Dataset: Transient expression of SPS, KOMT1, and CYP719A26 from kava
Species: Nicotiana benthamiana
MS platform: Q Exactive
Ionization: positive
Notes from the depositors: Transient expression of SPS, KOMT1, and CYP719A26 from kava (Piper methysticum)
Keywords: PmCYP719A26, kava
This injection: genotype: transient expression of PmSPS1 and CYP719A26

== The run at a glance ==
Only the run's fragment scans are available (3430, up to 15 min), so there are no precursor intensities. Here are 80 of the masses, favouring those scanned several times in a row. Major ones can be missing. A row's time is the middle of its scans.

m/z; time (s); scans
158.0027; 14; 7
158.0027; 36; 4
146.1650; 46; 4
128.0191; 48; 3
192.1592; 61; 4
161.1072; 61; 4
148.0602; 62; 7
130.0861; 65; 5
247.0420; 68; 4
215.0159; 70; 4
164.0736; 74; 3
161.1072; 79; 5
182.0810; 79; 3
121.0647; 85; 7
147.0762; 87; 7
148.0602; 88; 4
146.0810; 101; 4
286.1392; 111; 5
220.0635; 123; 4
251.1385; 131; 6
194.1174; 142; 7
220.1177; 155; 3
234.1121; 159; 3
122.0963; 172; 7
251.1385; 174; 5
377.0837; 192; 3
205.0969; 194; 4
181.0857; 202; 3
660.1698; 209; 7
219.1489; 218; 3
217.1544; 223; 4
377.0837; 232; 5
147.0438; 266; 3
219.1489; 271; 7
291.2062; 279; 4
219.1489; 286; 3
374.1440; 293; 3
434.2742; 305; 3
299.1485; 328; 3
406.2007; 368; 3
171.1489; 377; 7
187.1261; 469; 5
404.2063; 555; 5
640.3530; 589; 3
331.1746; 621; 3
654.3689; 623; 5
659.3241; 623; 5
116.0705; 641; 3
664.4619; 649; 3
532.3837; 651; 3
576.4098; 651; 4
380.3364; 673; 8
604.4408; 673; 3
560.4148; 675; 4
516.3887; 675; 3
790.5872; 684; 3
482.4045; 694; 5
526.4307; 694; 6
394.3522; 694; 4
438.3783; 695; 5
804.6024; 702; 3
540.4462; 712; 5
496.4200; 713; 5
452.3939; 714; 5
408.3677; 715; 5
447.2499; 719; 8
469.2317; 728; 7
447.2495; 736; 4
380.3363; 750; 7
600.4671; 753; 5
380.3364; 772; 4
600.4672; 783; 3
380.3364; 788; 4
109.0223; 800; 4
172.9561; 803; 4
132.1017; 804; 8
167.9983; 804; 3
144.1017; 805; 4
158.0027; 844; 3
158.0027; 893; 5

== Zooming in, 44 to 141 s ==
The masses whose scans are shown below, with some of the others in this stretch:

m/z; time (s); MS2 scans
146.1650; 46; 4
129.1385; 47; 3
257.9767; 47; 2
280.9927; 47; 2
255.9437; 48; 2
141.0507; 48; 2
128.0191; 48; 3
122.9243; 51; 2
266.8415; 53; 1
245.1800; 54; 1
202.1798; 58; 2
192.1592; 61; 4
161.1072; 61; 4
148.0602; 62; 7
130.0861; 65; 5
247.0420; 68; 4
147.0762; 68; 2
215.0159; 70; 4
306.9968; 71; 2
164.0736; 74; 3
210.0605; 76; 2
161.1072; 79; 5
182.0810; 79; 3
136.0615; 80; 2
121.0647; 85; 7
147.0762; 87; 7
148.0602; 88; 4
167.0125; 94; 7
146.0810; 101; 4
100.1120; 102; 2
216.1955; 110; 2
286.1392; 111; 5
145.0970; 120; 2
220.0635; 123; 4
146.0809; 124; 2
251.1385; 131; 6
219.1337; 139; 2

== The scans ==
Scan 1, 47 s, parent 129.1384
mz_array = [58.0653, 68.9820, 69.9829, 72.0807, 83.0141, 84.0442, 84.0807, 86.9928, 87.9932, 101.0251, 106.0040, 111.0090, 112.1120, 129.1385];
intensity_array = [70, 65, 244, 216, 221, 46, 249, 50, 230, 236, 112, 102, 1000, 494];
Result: Likely formula C7H16N2 ([M+H]+, ion C7H17N2+). (p = 0.86).
Annotated peaks:
58.0653 C3H8N+
72.0807 C4H10N+
84.0807 C5H10N+
112.1120 C7H14N+
129.1385 C7H17N2+ precursor
Structure candidates for C7H16N2 [M+H]+, most likely first:
3-pyrrolidin-1-ylpropan-1-amine, NCCCN1CCCC1 (0.19)
1,5-diazonane, C1CCNCCCNC1 (0.03)
other (0.78)

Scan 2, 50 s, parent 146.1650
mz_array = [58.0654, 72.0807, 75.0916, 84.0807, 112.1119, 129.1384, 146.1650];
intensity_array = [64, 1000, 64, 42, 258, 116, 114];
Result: [M+H]+ of spermidine (C7H19N3); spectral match. NCCCCNCCCN.
Annotated peaks:
58.0654 C3H8N+
72.0807 C4H10N+
75.0916 C3H11N2+
129.1384 C7H17N2+
146.1650 C7H20N3+ precursor

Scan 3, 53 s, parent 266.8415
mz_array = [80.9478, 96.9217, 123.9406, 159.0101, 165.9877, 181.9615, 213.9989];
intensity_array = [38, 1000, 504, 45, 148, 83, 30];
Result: Reads as inorganic or metal-containing ion. (p = 0.80)

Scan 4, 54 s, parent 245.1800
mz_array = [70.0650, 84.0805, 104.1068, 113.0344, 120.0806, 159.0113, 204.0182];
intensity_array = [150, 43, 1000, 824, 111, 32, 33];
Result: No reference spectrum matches. Formula: undetermined. Small ions: 70.0650 C4H8N+. Commonly read as 70.0650 (proline immonium), though other structures fit.

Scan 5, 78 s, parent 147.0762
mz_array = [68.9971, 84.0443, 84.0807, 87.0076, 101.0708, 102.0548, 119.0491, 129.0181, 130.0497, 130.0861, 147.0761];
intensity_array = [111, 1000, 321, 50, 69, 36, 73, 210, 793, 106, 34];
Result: [M+H]+ of C5H10N2O3, probably Glutamine, NC(=O)CCC(N)C(=O)O. (p = 0.81).
Annotated peaks:
68.9971 C3HO2+
84.0443 C4H6NO+
87.0076 C3H3O3+
101.0708 C4H9N2O+
130.0497 C5H8NO3+
147.0761 C5H11N2O3+ precursor
Structure candidates for C5H10N2O3 [M+H]+, most likely first:
Glutamine, NC(=O)CCC(N)C(=O)O (0.81)
[(1R)-1,4-diamino-4-oxobutyl] formate, NC(=O)CCC(N)OC=O (0.04)
other (0.15)

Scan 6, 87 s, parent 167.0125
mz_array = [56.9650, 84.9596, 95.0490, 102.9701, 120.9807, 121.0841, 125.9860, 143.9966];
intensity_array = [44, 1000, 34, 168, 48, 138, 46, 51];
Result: Reads as inorganic or metal-containing ion. (p = 0.80)

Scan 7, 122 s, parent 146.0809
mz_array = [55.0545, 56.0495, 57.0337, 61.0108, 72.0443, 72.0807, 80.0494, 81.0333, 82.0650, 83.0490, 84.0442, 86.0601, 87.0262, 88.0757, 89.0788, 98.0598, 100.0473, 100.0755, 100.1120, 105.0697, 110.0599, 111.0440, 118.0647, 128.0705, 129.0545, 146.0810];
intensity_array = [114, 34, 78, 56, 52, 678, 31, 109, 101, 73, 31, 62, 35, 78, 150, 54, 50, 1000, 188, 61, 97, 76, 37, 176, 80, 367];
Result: Likely formula C6H11NO3 ([M+H]+, ion C6H12NO3+). (p = 0.86).
Annotated peaks:
55.0545 C4H7+
57.0337 C3H5O+
72.0443 C3H6NO+
72.0807 C4H10N+
81.0333 C5H5O+
82.0650 C5H8N+
83.0490 C5H7O+
86.0601 C4H8NO+
88.0757 C4H10NO+
98.0598 C5H8NO+
100.0755 C5H10NO+
110.0599 C6H8NO+
111.0440 C6H7O2+
128.0705 C6H10NO2+
129.0545 C6H9O3+
146.0810 C6H12NO3+ precursor

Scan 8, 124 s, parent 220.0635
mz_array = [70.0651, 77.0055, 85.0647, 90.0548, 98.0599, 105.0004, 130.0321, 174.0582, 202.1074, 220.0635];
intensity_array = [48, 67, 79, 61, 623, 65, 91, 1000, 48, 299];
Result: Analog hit: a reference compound | CC12CCC(=O)N1C(C(=O)O)CS2 | [M+H]+ | delta +18.0106 | +H2O. Ion formula C8H14NO4S+. The link is tentative.
Annotated peaks:
70.0651 C4H8N+
77.0055 C2H5OS+
98.0599 C5H8NO+
105.0004 C3H5O2S+
174.0582 C7H12NO2S+
220.0635 C8H14NO4S+ precursor

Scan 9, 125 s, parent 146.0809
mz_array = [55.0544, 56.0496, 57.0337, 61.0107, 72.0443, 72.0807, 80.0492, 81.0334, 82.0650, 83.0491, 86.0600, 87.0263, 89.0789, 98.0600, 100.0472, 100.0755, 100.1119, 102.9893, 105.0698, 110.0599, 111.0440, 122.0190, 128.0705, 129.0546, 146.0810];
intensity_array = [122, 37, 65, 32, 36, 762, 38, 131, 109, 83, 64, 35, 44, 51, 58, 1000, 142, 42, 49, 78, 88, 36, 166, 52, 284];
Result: Likely formula C6H11NO3 ([M+H]+, ion C6H12NO3+). (p = 0.87).
Annotated peaks:
55.0544 C4H7+
57.0337 C3H5O+
72.0807 C4H10N+
81.0334 C5H5O+
82.0650 C5H8N+
83.0491 C5H7O+
86.0600 C4H8NO+
98.0600 C5H8NO+
100.0755 C5H10NO+
110.0599 C6H8NO+
111.0440 C6H7O2+
128.0705 C6H10NO2+
129.0546 C6H9O3+
146.0810 C6H12NO3+ precursor

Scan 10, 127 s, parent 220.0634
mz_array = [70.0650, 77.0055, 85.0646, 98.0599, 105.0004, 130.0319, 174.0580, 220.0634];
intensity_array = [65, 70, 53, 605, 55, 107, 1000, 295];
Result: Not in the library, but it fragments like a known compound (CC12CCC(=O)N1C(C(=O)O)CS2) offset by +18.0106 = +H2O. Ion formula C8H14NO4S+. The link is tentative.
Annotated peaks:
70.0650 C4H8N+
77.0055 C2H5OS+
98.0599 C5H8NO+
105.0004 C3H5O2S+
174.0580 C7H12NO2S+
220.0634 C8H14NO4S+ precursor

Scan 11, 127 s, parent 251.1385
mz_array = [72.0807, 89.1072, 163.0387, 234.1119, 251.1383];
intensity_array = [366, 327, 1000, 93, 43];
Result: Tentative: Caffeoyl putrescin (C13H18N2O3, [M+H]+), NCCCCNC(=O)C=Cc1ccc(O)c(O)c1, or a close isomer.
Annotated peaks:
72.0807 C4H10N+
89.1072 C4H13N2+
163.0387 C9H7O3+
234.1119 C13H16NO3+
251.1383 C13H19N2O3+ precursor

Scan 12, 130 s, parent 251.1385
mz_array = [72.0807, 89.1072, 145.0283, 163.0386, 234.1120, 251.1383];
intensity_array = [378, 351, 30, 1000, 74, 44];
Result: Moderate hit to Caffeoyl putrescin, NCCCCNC(=O)C=Cc1ccc(O)c(O)c1; C13H18N2O3 as [M+H]+. The formula is firmer than the structure.
Annotated peaks:
72.0807 C4H10N+
89.1072 C4H13N2+
163.0386 C9H7O3+
234.1120 C13H16NO3+
251.1383 C13H19N2O3+ precursor

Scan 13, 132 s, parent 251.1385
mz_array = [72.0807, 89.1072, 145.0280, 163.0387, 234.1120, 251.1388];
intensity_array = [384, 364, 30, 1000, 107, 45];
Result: Level 3: C13H18N2O3 | [M+H]+ | Caffeoyl putrescin or isomer | NCCCCNC(=O)C=Cc1ccc(O)c(O)c1.
Annotated peaks:
72.0807 C4H10N+
89.1072 C4H13N2+
163.0387 C9H7O3+
234.1120 C13H16NO3+
251.1388 C13H19N2O3+ precursor

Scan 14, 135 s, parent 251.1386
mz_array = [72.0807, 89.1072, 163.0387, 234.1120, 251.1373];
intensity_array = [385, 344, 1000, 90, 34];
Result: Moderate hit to Caffeoyl putrescin, NCCCCNC(=O)C=Cc1ccc(O)c(O)c1; C13H18N2O3 as [M+H]+. The formula is firmer than the structure. Class: Phenylpropanoids and polyketides > Cinnamic acids and derivatives.
Annotated peaks:
72.0807 C4H10N+
89.1072 C4H13N2+
163.0387 C9H7O3+
234.1120 C13H16NO3+
251.1373 C13H19N2O3+ precursor

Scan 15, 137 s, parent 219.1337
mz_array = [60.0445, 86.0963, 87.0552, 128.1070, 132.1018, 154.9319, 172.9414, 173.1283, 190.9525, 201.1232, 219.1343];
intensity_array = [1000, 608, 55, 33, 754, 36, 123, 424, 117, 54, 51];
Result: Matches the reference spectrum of Serylleucine. Formula C9H18N2O4, ion [M+H]+, structure CC(C)CC(NC(=O)C(N)CO)C(=O)O. A positional isomer or stereoisomer could give the same spectrum. Class: Organic acids and derivatives / Carboxylic acids and derivatives.
Annotated peaks:
60.0445 C2H6NO+
86.0963 C5H12N+
87.0552 C3H7N2O+
128.1070 C7H14NO+
132.1018 C6H14NO2+
173.1283 C8H17N2O2+
201.1232 C9H17N2O3+
219.1343 C9H19N2O4+ precursor

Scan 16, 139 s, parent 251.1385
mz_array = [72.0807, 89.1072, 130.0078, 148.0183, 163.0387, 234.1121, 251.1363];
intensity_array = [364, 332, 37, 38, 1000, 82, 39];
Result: Tentative: Caffeoyl putrescin (C13H18N2O3, [M+H]+), NCCCCNC(=O)C=Cc1ccc(O)c(O)c1, or a close isomer.
Annotated peaks:
72.0807 C4H10N+
89.1072 C4H13N2+
163.0387 C9H7O3+
234.1121 C13H16NO3+
251.1363 C13H19N2O3+ precursor

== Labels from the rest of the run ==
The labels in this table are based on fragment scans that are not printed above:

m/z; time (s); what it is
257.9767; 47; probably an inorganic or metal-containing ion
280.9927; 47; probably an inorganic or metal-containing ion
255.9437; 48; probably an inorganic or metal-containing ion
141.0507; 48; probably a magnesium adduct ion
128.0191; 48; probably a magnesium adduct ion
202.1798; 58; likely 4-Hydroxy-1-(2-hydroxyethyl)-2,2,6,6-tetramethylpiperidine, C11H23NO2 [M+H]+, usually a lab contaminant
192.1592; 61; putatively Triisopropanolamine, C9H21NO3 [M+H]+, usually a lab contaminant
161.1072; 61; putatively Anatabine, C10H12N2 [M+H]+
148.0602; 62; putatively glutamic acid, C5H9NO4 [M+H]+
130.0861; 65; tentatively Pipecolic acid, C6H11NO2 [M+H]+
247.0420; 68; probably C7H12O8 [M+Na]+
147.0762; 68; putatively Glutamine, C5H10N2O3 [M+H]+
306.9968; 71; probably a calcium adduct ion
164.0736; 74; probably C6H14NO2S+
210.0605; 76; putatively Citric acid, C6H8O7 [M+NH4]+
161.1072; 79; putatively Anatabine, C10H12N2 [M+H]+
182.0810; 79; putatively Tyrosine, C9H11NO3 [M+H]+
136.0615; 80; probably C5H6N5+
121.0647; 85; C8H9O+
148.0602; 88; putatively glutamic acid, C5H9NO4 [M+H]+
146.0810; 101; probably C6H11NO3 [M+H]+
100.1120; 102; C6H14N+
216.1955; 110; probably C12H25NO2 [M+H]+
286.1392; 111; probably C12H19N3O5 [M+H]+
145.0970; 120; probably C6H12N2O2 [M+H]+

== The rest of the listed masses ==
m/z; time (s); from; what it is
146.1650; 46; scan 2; putatively spermidine, C7H19N3 [M+H]+
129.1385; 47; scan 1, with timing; probably [M+H-NH3]+ of the molecule that gives 146.1650 (putatively spermidine)
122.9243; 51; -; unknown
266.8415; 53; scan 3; probably an inorganic or metal-containing ion
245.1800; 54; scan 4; unknown
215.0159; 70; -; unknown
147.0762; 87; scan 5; likely Glutamine, C5H10N2O3 [M+H]+
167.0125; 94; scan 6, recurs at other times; probably an inorganic or metal-containing ion (perhaps background, or a peak's tail)
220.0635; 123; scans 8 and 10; C8H14NO4S+
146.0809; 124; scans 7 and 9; probably C6H11NO3 [M+H]+
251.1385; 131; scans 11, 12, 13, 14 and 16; tentatively Caffeoyl putrescin or an isomer, C13H18N2O3 [M+H]+
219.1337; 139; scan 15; putatively Serylleucine or an isomer, C9H18N2O4 [M+H]+

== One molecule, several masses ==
- At 46 s, 2 masses probably come from one molecule, putatively spermidine (C7H19N3): 146.1650 [M+H]+ and 129.1385 [M+H-NH3]+.